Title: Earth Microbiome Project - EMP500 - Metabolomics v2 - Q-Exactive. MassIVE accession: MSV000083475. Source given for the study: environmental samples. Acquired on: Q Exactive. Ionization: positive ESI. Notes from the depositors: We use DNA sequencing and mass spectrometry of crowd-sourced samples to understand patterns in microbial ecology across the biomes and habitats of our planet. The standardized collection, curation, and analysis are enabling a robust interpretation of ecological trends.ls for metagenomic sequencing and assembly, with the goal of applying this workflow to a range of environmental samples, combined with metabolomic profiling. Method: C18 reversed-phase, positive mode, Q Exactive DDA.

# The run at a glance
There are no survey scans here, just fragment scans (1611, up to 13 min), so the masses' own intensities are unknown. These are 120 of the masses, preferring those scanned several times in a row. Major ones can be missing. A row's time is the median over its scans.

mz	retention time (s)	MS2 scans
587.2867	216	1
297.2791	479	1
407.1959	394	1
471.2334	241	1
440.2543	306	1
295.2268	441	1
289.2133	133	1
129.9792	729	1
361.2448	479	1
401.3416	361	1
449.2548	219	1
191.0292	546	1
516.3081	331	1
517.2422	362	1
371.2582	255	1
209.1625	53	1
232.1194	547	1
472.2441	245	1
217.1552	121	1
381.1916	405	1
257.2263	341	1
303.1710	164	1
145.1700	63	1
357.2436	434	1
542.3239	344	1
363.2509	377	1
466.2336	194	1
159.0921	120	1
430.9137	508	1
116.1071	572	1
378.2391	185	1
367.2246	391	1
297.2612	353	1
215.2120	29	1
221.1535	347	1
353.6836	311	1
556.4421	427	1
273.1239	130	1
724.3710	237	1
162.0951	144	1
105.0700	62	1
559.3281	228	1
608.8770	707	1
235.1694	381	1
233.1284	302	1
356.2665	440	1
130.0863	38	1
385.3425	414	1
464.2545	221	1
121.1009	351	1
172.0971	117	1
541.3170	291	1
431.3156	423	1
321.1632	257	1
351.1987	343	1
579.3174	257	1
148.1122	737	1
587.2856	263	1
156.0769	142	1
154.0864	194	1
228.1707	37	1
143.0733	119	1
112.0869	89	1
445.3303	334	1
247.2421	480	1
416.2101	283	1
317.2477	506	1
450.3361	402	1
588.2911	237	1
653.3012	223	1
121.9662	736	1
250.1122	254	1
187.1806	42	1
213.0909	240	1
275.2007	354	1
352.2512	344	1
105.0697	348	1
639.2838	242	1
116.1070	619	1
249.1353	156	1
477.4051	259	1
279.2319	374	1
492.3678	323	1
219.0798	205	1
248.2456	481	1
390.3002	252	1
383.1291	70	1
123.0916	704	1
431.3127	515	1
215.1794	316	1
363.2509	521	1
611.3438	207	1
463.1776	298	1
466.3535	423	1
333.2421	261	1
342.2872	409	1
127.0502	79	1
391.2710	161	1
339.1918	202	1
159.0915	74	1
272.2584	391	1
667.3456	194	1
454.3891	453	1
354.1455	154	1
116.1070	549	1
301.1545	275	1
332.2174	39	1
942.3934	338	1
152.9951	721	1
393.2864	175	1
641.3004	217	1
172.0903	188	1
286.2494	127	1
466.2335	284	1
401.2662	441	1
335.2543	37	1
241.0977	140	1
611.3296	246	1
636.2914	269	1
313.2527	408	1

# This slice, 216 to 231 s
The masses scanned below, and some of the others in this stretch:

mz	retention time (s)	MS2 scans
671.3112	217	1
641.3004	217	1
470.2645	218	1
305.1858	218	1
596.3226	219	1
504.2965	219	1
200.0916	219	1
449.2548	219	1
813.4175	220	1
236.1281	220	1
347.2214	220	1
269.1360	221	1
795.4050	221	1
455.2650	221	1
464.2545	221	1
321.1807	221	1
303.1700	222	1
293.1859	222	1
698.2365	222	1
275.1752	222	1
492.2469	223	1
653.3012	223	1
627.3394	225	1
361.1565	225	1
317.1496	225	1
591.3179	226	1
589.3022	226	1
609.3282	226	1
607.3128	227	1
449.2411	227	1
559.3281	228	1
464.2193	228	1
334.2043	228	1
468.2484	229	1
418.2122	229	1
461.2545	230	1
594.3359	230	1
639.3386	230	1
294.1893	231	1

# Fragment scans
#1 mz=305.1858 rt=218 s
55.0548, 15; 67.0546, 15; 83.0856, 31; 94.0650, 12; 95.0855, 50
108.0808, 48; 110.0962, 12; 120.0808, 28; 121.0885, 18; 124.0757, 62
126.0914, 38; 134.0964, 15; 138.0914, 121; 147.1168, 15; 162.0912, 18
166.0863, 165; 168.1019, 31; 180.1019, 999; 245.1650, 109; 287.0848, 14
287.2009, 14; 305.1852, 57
Ion formula C17H25N2O3+; adduct and structure open.
Assigned peaks:
- 95.0855 C7H11+
- 108.0808 C7H10N+
- 124.0757 C7H10NO+
- 138.0914 C8H12NO+
- 166.0863 C9H12NO2+
- 180.1019 C10H14NO2+
- 245.1650 C15H21N2O+ loss of C2H4O2
- 305.1852 C17H25N2O3+ precursor

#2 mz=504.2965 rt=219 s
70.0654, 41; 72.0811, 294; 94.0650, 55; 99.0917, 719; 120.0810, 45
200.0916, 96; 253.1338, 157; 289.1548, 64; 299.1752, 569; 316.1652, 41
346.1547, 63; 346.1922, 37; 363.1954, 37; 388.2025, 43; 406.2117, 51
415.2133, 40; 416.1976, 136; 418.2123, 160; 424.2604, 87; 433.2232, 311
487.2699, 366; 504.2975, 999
Tentative composition C29H38N5O3+.
Assigned peaks:
- 70.0654 C4H8N+
- 72.0811 C4H10N+
- 94.0650 C6H8N+
- 99.0917 C5H11N2+
- 120.0810 C8H10N+
- 253.1338 C16H17N2O+
- 289.1548 C16H21N2O3+
- 299.1752 C18H23N2O2+
- 316.1652 C17H22N3O3+
- 346.1547 C21H20N3O2+
- 346.1922 C22H24N3O+
- 363.1954 C24H27O3+
- 388.2025 C24H26N3O2+
- 406.2117 C24H28N3O3+ loss of C5H10N2
- 415.2133 C25H27N4O2+ loss of C4H11NO
- 416.1976 C25H26N3O3+ loss of C4H12N2
- 418.2123 C25H28N3O3+ loss of C4H10N2
- 424.2604 C25H34N3O3+ loss of C4H4N2
- 433.2232 C25H29N4O3+ loss of C4H9N
- 487.2699 C29H35N4O3+ loss of NH3
- 504.2975 C29H38N5O3+ precursor

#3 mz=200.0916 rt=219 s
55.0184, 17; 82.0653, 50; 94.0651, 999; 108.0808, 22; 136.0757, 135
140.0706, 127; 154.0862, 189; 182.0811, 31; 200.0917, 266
Ion formula C9H14NO4+; adduct and structure open. May be an in-source fragment.
Assigned peaks:
- 82.0653 C5H8N+
- 94.0651 C6H8N+
- 136.0757 C8H10NO+ loss of CH2O2 + H2O
- 140.0706 C7H10NO2+ loss of C2H4O2
- 154.0862 C8H12NO2+ loss of CH2O2
- 200.0917 C9H14NO4+ precursor

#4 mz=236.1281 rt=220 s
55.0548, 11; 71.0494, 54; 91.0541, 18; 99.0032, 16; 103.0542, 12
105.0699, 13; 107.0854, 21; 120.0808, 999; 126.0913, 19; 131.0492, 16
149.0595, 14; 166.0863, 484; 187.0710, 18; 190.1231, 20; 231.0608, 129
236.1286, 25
Neutral formula C13H17NO3 ([M+H]+); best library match Phe-C4:0, SMILES CCCC(=O)NC(Cc1ccccc1)C(=O)O.
Assigned peaks:
- 71.0494 C4H7O+ (piece *C(=O)CCC)
- 103.0542 C8H7+
- 120.0808 C8H10N+ phenylalanine immonium
- 131.0492 C9H7O+
- 149.0595 C9H9O2+ (piece *C(Cc1ccccc1)C(=O)O)
- 166.0863 C9H12NO2+ (piece *NC(Cc1ccccc1)C(=O)O)
- 190.1231 C12H16NO+ loss of CH2O2
- 236.1286 C13H18NO3+ precursor

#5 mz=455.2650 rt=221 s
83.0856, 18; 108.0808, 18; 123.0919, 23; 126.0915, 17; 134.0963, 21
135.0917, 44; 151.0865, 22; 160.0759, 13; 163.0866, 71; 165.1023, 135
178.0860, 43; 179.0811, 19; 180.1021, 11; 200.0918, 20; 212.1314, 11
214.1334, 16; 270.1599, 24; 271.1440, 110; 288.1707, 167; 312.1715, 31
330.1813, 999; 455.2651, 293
Ion formula C25H35N4O4+; adduct and structure open.
Assigned peaks:
- 135.0917 C8H11N2+
- 163.0866 C9H11N2O+
- 165.1023 C9H13N2O+
- 178.0860 C10H12NO2+
- 271.1440 C16H19N2O2+
- 288.1707 C16H22N3O2+
- 330.1813 C18H24N3O3+
- 455.2651 C25H35N4O4+ precursor

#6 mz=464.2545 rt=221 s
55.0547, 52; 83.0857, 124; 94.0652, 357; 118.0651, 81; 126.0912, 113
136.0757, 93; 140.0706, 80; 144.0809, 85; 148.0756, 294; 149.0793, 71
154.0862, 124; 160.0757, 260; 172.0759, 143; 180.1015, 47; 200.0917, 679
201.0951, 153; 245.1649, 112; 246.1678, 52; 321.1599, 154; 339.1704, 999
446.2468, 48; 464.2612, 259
C27H34N3O4+; most likely C27H33N3O4 as [M+H]+. No structure assigned.
Assigned peaks:
- 55.0547 C4H7+
- 83.0857 C6H11+
- 94.0652 C6H8N+
- 118.0651 C8H8N+
- 126.0912 C7H12NO+
- 136.0757 C8H10NO+
- 140.0706 C7H10NO2+
- 144.0809 C10H10N+
- 148.0756 C9H10NO+
- 154.0862 C8H12NO2+
- 160.0757 C10H10NO+
- 172.0759 C11H10NO+
- 180.1015 C10H14NO2+
- 200.0917 C9H14NO4+
- 245.1649 C15H21N2O+
- 321.1599 C20H21N2O2+
- 339.1704 C20H23N2O3+

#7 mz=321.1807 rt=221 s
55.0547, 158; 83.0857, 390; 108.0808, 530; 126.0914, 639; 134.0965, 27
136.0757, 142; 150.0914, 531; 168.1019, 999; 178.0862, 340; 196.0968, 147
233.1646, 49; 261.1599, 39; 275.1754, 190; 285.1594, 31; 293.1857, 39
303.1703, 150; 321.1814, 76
C17H25N2O4+; most likely C17H24N2O4 as [M+H]+. No structure assigned.
Assigned peaks:
- 55.0547 C4H7+
- 83.0857 C6H11+
- 108.0808 C7H10N+
- 126.0914 C7H12NO+
- 136.0757 C8H10NO+
- 150.0914 C9H12NO+
- 168.1019 C9H14NO2+
- 178.0862 C10H12NO2+
- 196.0968 C10H14NO3+
- 233.1646 C14H21N2O+ loss of C3H4O3
- 275.1754 C16H23N2O2+ loss of CH2O2
- 303.1703 C17H23N2O3+ loss of H2O
- 321.1814 C17H25N2O4+ precursor

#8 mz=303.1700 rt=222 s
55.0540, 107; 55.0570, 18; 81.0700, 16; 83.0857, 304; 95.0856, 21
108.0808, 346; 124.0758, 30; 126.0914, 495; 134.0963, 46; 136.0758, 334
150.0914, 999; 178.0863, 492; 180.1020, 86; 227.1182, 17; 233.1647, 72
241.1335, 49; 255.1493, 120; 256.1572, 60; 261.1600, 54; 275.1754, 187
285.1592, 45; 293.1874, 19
Appears at about the same time as scan 7, and the two masses fit one molecule, C17H24N2O4, as [M+H]+ there and [M+H-H2O]+ here. So this ion is probably C17H23N2O3+.
Assigned peaks:
- 55.0540 C4H7+
- 83.0857 C6H11+
- 108.0808 C7H10N+
- 126.0914 C7H12NO+
- 134.0963 C9H12N+
- 136.0758 C8H10NO+
- 150.0914 C9H12NO+
- 178.0863 C10H12NO2+
- 180.1020 C10H14NO2+
- 233.1647 C14H21N2O+ loss of C3H2O2
- 241.1335 C15H17N2O+ loss of C2H6O2
- 255.1493 C16H19N2O+ loss of CH4O2
- 261.1600 C15H21N2O2+ loss of C2H2O
- 275.1754 C16H23N2O2+ loss of CO
- 285.1592 C17H21N2O2+ loss of H2O

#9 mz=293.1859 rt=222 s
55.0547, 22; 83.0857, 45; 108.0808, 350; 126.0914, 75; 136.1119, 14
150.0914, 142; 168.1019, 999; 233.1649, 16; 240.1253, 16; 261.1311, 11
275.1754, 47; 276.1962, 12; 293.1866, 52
Ion formula C16H25N2O3+; adduct and structure open.
Assigned peaks:
- 83.0857 C6H11+
- 108.0808 C7H10N+
- 126.0914 C7H12NO+
- 150.0914 C9H12NO+
- 168.1019 C9H14NO2+
- 275.1754 C16H23N2O2+ loss of H2O
- 293.1866 C16H25N2O3+ precursor

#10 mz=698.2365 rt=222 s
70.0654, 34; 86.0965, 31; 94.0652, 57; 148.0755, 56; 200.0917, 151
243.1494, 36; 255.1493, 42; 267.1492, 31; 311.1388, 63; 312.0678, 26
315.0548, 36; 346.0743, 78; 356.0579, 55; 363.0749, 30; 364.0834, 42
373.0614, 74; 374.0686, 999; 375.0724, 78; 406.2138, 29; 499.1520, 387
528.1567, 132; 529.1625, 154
Fragments with one fitting formula: 94.0652 C6H8N+.

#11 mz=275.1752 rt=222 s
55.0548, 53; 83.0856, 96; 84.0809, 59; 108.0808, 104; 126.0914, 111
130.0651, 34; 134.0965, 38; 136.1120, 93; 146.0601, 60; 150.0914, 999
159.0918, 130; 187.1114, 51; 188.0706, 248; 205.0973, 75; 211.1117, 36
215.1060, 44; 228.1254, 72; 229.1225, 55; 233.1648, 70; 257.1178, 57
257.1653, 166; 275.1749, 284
Tentative composition C16H23N2O2+.
Assigned peaks:
- 55.0548 C4H7+
- 83.0856 C6H11+
- 84.0809 C5H10N+
- 108.0808 C7H10N+
- 126.0914 C7H12NO+
- 136.1120 C9H14N+
- 146.0601 C9H8NO+
- 150.0914 C9H12NO+
- 159.0918 C10H11N2+
- 187.1114 C13H15O+ loss of C3H8N2O
- 188.0706 C11H10NO2+ loss of C5H13N
- 205.0973 C11H13N2O2+ loss of C5H10
- 215.1060 C14H15O2+ loss of C2H8N2
- 229.1225 C15H17O2+ loss of CH6N2
- 233.1648 C14H21N2O+ loss of C2H2O
- 257.1653 C16H21N2O+ loss of H2O
- 275.1749 C16H23N2O2+ precursor

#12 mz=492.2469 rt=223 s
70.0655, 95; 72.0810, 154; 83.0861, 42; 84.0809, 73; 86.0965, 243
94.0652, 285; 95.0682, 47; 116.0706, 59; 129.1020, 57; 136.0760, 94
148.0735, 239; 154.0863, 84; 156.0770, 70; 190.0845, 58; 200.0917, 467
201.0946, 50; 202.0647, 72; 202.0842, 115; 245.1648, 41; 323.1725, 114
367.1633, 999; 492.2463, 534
Tentative formulas, best first: C26H35N3NaO5+ 0.09. Fragments with one fitting formula: 156.0770 C6H10N3O2+, 154.0863 C8H12NO2+, 136.0760 C8H10NO+, 129.1020 C6H13N2O+, 116.0706 C5H10NO2+, 94.0652 C6H8N+, 86.0965 C5H12N+, 84.0809 C5H10N+, 72.0810 C4H10N+, 70.0655 C4H8N+.

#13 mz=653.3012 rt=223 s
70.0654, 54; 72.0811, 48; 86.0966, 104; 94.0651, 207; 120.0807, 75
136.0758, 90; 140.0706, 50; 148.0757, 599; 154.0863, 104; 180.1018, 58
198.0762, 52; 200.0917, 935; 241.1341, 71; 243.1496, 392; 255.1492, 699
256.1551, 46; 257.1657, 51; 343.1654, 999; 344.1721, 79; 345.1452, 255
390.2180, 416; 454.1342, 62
Fragments with one fitting formula: 154.0863 C8H12NO2+, 140.0706 C7H10NO2+, 136.0758 C8H10NO+, 120.0807 C8H10N+, 94.0651 C6H8N+, 86.0966 C5H12N+, 70.0654 C4H8N+.

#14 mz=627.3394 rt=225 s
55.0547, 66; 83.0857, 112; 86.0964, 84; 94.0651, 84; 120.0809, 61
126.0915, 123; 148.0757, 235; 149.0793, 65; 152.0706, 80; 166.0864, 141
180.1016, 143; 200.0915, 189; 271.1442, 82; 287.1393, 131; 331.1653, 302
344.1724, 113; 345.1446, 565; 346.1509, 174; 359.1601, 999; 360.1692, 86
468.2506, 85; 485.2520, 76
Tentative composition C33H47N4O8+. Another ion of the same compound would help confirm this.
Assigned peaks:
- 55.0547 C4H7+
- 83.0857 C6H11+
- 86.0964 C5H12N+
- 94.0651 C6H8N+
- 120.0809 C8H10N+
- 126.0915 C7H12NO+
- 148.0757 C9H10NO+
- 152.0706 C8H10NO2+
- 166.0864 C9H12NO2+
- 180.1016 C10H14NO2+
- 200.0915 C9H14NO4+
- 271.1442 C16H19N2O2+
- 287.1393 C16H19N2O3+
- 331.1653 C18H23N2O4+
- 344.1724 C19H24N2O4+•
- 345.1446 C18H21N2O5+
- 359.1601 C19H23N2O5+

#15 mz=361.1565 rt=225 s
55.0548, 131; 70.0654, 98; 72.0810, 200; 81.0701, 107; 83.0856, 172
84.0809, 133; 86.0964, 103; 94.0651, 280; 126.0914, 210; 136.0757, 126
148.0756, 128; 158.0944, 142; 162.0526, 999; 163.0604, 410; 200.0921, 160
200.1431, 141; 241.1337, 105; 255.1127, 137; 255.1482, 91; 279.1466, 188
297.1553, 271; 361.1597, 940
Fragments with one fitting formula: 163.0604 C6H11O5+, 136.0757 C8H10NO+, 126.0914 C7H12NO+, 94.0651 C6H8N+, 86.0964 C5H12N+, 84.0809 C5H10N+, 83.0856 C6H11+, 81.0701 C6H9+, 72.0810 C4H10N+, 70.0654 C4H8N+.

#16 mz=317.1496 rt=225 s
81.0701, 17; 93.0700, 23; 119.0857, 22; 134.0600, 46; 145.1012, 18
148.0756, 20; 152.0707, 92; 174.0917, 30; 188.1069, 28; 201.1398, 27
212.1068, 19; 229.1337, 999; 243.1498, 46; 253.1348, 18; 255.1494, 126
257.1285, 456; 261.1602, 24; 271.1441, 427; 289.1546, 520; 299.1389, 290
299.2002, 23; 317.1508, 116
C17H21N2O4+; most likely C17H20N2O4 as [M+H]+. No structure assigned. Likely class: Tetrapyrroles and derivatives.
Candidates for C17H20N2O4 [M+H]+, with the chance of each:
- CCC1=C(C)C(=O)NC1=Cc1[nH]c(C=O)c(CCC(=O)O)c1C (in silico), p=0.11
- CCC1=C(C)C(=Cc2[nH]c(C=O)c(CCC(=O)O)c2C)NC1=O (in silico), p=0.05
- other, p=0.84
Assigned peaks:
- 134.0600 C8H8NO+
- 152.0707 C8H10NO2+
- 229.1337 C14H17N2O+ loss of C3H4O3
- 243.1498 C15H19N2O+ loss of C2H2O3
- 255.1494 C16H19N2O+ loss of CH2O3
- 257.1285 C15H17N2O2+ loss of C2H4O2
- 271.1441 C16H19N2O2+ loss of CH2O2
- 289.1546 C16H21N2O3+ loss of CO
- 299.1389 C17H19N2O3+ loss of H2O
- 317.1508 C17H21N2O4+ precursor

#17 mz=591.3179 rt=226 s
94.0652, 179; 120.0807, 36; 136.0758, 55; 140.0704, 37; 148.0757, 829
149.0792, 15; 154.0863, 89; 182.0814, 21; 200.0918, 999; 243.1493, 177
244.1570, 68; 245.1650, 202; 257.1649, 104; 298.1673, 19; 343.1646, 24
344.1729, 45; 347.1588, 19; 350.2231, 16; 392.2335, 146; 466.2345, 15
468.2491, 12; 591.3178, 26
C33H43N4O6+; most likely C33H42N4O6 as [M+H]+. No structure assigned. Likely class: Tetrapyrroles and derivatives.
Assigned peaks:
- 94.0652 C6H8N+
- 136.0758 C8H10NO+
- 148.0757 C9H10NO+
- 154.0863 C8H12NO2+
- 200.0918 C9H14NO4+
- 243.1493 C15H19N2O+
- 245.1650 C15H21N2O+
- 257.1649 C16H21N2O+
- 392.2335 C24H30N3O2+
- 591.3178 C33H43N4O6+ precursor

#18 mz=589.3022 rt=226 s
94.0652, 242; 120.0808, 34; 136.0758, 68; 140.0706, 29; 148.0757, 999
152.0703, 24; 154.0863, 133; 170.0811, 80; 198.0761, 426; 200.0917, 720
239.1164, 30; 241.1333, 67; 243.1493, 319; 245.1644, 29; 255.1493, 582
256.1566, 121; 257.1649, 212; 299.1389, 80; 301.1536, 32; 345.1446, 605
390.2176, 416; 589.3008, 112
Tentatively C=CC1=C(C)C(=O)NC1Cc1[nH]c(Cc2[nH]c3c(c2C)C(=O)CC3=C2NC(C(=O)O)C(C)C2CCC(=O)O)c(CC)c1C or a related isomer (C33H40N4O6, [M+H]+). Likely class: Tetrapyrroles and derivatives.
Candidates for C33H40N4O6 [M+H]+, with the chance of each:
- C=CC1=C(C)C(=O)NC1Cc1[nH]c(Cc2[nH]c3c(c2C)C(=O)CC3=C2NC(C(=O)O)C(C)C2CCC(=O)O)c(CC)c1C, p=0.22
- C=CC1=C(C)C(=O)NC1Cc1[nH]c(Cc2[nH]c3c(c2C)C(=O)CC3=C2NC(CC(=O)O)C(C)C2CC(=O)O)c(CC)c1C, p=0.04
- other, p=0.74
Assigned peaks:
- 94.0652 C6H8N+
- 136.0758 C8H10NO+
- 148.0757 C9H10NO+
- 154.0863 C8H12NO2+
- 170.0811 C8H12NO3+
- 198.0761 C9H12NO4+
- 200.0917 C9H14NO4+
- 241.1333 C15H17N2O+
- 243.1493 C15H19N2O+
- 255.1493 C16H19N2O+
- 256.1566 C16H20N2O+•
- 257.1649 C16H21N2O+
- 299.1389 C17H19N2O3+
- 345.1446 C18H21N2O5+
- 390.2176 C24H28N3O2+
- 589.3008 C33H41N4O6+ precursor

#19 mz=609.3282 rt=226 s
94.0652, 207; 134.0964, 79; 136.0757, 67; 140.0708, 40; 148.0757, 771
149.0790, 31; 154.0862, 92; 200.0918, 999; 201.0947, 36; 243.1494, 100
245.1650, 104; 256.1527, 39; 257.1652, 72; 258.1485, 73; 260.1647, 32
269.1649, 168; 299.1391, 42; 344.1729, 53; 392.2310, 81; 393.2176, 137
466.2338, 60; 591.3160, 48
C33H45N4O7+; most likely C33H44N4O7 as [M+H]+. No structure assigned. Likely class: Tetrapyrroles and derivatives. This scan alone may not settle the call.
Assigned peaks:
- 94.0652 C6H8N+
- 134.0964 C9H12N+
- 136.0757 C8H10NO+
- 140.0708 C7H10NO2+
- 148.0757 C9H10NO+
- 154.0862 C8H12NO2+
- 200.0918 C9H14NO4+
- 243.1494 C15H19N2O+
- 245.1650 C15H21N2O+
- 257.1652 C16H21N2O+
- 258.1485 C16H20NO2+
- 269.1649 C17H21N2O+
- 299.1391 C17H19N2O3+
- 393.2176 C24H29N2O3+
- 466.2338 C26H32N3O5+
- 591.3160 C33H43N4O6+ loss of H2O

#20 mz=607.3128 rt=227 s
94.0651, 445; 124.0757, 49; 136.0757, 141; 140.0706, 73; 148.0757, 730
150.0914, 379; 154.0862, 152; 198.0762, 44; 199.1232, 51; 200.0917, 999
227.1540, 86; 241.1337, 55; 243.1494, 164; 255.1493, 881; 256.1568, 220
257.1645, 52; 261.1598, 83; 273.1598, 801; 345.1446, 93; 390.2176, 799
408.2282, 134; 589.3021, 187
Tentatively C=CC1=C(C)C(Cc2[nH]c(Cc3[nH]c(C=C4NC(=O)C(C)C4CC)c(C)c3CC(O)C(=O)O)c(CCC(=O)O)c2C)NC1=O or a related isomer (C33H42N4O7, [M+H]+). Likely class: Tetrapyrroles and derivatives.
Assigned peaks:
- 94.0651 C6H8N+
- 124.0757 C7H10NO+
- 136.0757 C8H10NO+
- 140.0706 C7H10NO2+
- 148.0757 C9H10NO+
- 150.0914 C9H12NO+
- 154.0862 C8H12NO2+
- 198.0762 C9H12NO4+
- 199.1232 C13H15N2+
- 200.0917 C9H14NO4+
- 227.1540 C15H19N2+
- 241.1337 C15H17N2O+
- 243.1494 C15H19N2O+
- 255.1493 C16H19N2O+
- 256.1568 C16H20N2O+•
- 257.1645 C16H21N2O+
- 261.1598 C15H21N2O2+
- 273.1598 C16H21N2O2+
- 345.1446 C18H21N2O5+
- 390.2176 C24H28N3O2+
- 408.2282 C24H30N3O3+
- 589.3021 C33H41N4O6+ loss of H2O

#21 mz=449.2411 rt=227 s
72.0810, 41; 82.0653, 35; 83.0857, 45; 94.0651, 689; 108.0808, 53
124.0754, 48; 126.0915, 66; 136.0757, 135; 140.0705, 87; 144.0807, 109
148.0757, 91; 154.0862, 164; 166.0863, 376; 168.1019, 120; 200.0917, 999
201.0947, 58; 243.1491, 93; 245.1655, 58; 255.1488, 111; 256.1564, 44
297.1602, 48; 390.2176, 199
Tentative formulas, best first: C25H34N2NaO4+ 0.10. Fragments with one fitting formula: 166.0863 C9H12NO2+, 154.0862 C8H12NO2+, 144.0807 C10H10N+, 140.0705 C7H10NO2+, 136.0757 C8H10NO+, 126.0915 C7H12NO+, 108.0808 C7H10N+, 94.0651 C6H8N+.

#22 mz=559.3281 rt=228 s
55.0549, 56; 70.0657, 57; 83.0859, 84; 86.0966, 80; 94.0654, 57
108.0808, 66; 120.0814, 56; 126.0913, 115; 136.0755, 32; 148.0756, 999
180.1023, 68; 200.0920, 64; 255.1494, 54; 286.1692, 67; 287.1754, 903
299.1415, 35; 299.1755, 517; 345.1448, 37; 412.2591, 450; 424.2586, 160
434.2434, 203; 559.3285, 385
C33H43N4O4+; most likely C33H42N4O4 as [M+H]+. No structure assigned.
Assigned peaks:
- 55.0549 C4H7+
- 70.0657 C4H8N+
- 83.0859 C6H11+
- 86.0966 C5H12N+
- 94.0654 C6H8N+
- 108.0808 C7H10N+
- 120.0814 C8H10N+
- 126.0913 C7H12NO+
- 148.0756 C9H10NO+
- 180.1023 C10H14NO2+
- 200.0920 C9H14NO4+
- 255.1494 C16H19N2O+
- 287.1754 C17H23N2O2+
- 299.1755 C18H23N2O2+
- 412.2591 C24H34N3O3+
- 424.2586 C25H34N3O3+
- 434.2434 C26H32N3O3+
- 559.3285 C33H43N4O4+ precursor

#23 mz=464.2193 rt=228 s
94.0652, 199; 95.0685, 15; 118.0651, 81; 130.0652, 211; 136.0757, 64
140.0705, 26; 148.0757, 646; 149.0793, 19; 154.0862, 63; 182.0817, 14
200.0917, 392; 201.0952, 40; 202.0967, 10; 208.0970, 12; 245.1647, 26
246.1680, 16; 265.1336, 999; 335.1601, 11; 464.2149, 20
Fragments with one fitting formula: 154.0862 C8H12NO2+, 136.0757 C8H10NO+, 130.0652 C9H8N+, 118.0651 C8H8N+, 94.0652 C6H8N+.

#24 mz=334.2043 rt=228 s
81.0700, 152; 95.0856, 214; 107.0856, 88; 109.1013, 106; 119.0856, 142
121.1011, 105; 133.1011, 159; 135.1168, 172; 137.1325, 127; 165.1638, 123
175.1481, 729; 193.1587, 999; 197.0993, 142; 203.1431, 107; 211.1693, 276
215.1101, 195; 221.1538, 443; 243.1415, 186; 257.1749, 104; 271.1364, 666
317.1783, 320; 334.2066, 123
C16H32NO4S+; most likely C16H28O4S as [M+NH4]+. No structure assigned.
Assigned peaks:
- 81.0700 C6H9+
- 95.0856 C7H11+
- 107.0856 C8H11+
- 109.1013 C8H13+
- 119.0856 C9H11+
- 121.1011 C9H13+
- 133.1011 C10H13+
- 135.1168 C10H15+
- 137.1325 C10H17+
- 165.1638 C12H21+
- 175.1481 C13H19+
- 193.1587 C13H21O+
- 203.1431 C14H19O+
- 211.1693 C13H23O2+
- 215.1101 C11H19O2S+
- 221.1538 C14H21O2+
- 243.1415 C13H23O2S+ loss of C3H9NO2
- 257.1749 C14H25O4+ loss of C2H7NS
- 271.1364 C14H23O3S+
- 317.1783 C16H29O4S+ loss of NH3
- 334.2066 C16H32NO4S+ precursor

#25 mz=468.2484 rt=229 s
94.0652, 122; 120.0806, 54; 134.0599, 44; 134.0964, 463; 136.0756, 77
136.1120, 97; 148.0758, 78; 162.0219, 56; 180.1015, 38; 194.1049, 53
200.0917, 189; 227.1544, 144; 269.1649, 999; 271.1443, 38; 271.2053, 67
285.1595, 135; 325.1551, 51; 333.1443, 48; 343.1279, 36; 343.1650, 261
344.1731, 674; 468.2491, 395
Tentative composition C26H34N3O5+.
Assigned peaks:
- 94.0652 C6H8N+
- 120.0806 C8H10N+
- 134.0599 C8H8NO+
- 134.0964 C9H12N+
- 136.0756 C8H10NO+
- 136.1120 C9H14N+
- 148.0758 C9H10NO+
- 200.0917 C9H14NO4+
- 227.1544 C15H19N2+
- 269.1649 C17H21N2O+
- 271.2053 C19H27O+
- 285.1595 C17H21N2O2+
- 325.1551 C19H21N2O3+
- 333.1443 C17H21N2O5+
- 343.1650 C19H23N2O4+
- 344.1731 C19H24N2O4+•
- 468.2491 C26H34N3O5+ precursor

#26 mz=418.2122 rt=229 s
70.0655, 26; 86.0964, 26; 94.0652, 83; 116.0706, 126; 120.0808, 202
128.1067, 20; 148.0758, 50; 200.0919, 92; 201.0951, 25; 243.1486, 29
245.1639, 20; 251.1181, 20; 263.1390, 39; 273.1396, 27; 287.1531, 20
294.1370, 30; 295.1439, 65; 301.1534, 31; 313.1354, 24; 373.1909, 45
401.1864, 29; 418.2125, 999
Losses from the precursor: NH3 to 401.1864, CH3NO to 373.1909. Fragments with one fitting formula: 128.1067 C7H14NO+, 120.0808 C8H10N+, 116.0706 C5H10NO2+, 94.0652 C6H8N+, 86.0964 C5H12N+, 70.0655 C4H8N+.

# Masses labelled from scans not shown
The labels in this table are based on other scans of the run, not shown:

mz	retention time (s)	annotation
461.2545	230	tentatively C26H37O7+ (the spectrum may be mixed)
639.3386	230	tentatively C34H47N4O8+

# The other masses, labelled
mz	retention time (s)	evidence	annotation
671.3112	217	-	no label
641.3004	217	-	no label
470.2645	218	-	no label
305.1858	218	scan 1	C17H25N2O3+
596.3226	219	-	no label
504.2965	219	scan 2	tentatively C29H38N5O3+
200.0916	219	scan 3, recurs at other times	C9H14NO4+ (perhaps background, or a peak's tail)
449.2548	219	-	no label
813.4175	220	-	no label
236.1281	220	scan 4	putatively Phe-C4:0, C13H17NO3 [M+H]+
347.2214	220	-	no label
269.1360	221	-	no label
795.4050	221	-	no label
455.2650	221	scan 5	C25H35N4O4+
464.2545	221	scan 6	probably C27H33N3O4 [M+H]+
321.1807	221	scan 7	probably C17H24N2O4 [M+H]+
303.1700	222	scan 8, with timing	probably [M+H-H2O]+ of the molecule that gives 321.1807 (C17H24N2O4)
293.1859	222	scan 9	C16H25N2O3+
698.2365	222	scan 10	no label
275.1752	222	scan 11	tentatively C16H23N2O2+
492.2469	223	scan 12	no label
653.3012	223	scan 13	no label
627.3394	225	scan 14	tentatively C33H47N4O8+
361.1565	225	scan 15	no label
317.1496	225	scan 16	probably C17H20N2O4 [M+H]+
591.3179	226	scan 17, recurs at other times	probably C33H42N4O6 [M+H]+ (perhaps background, or a peak's tail)
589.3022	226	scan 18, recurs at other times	tentatively C=CC1=C(C)C(=O)NC1Cc1[nH]c(Cc2[nH]c3c(c2C)C(=O)CC3=C2NC(C(=O)O)C(C)C2CCC(=O)O)c(CC)c1C or an isomer, C33H40N4O6 [M+H]+ (perhaps background, or a peak's tail)
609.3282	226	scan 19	probably C33H44N4O7 [M+H]+
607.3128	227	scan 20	tentatively C=CC1=C(C)C(Cc2[nH]c(Cc3[nH]c(C=C4NC(=O)C(C)C4CC)c(C)c3CC(O)C(=O)O)c(CCC(=O)O)c2C)NC1=O or an isomer, C33H42N4O7 [M+H]+
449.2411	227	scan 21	no label
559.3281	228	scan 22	probably C33H42N4O4 [M+H]+
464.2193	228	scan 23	no label
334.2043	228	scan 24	probably C16H28O4S [M+NH4]+
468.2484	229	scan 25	tentatively C26H34N3O5+
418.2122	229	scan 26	no label
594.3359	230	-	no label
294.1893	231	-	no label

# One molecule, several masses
- At 221 s, 2 masses probably come from one molecule, C17H24N2O4: 321.1807 [M+H]+ and 303.1700 [M+H-H2O]+.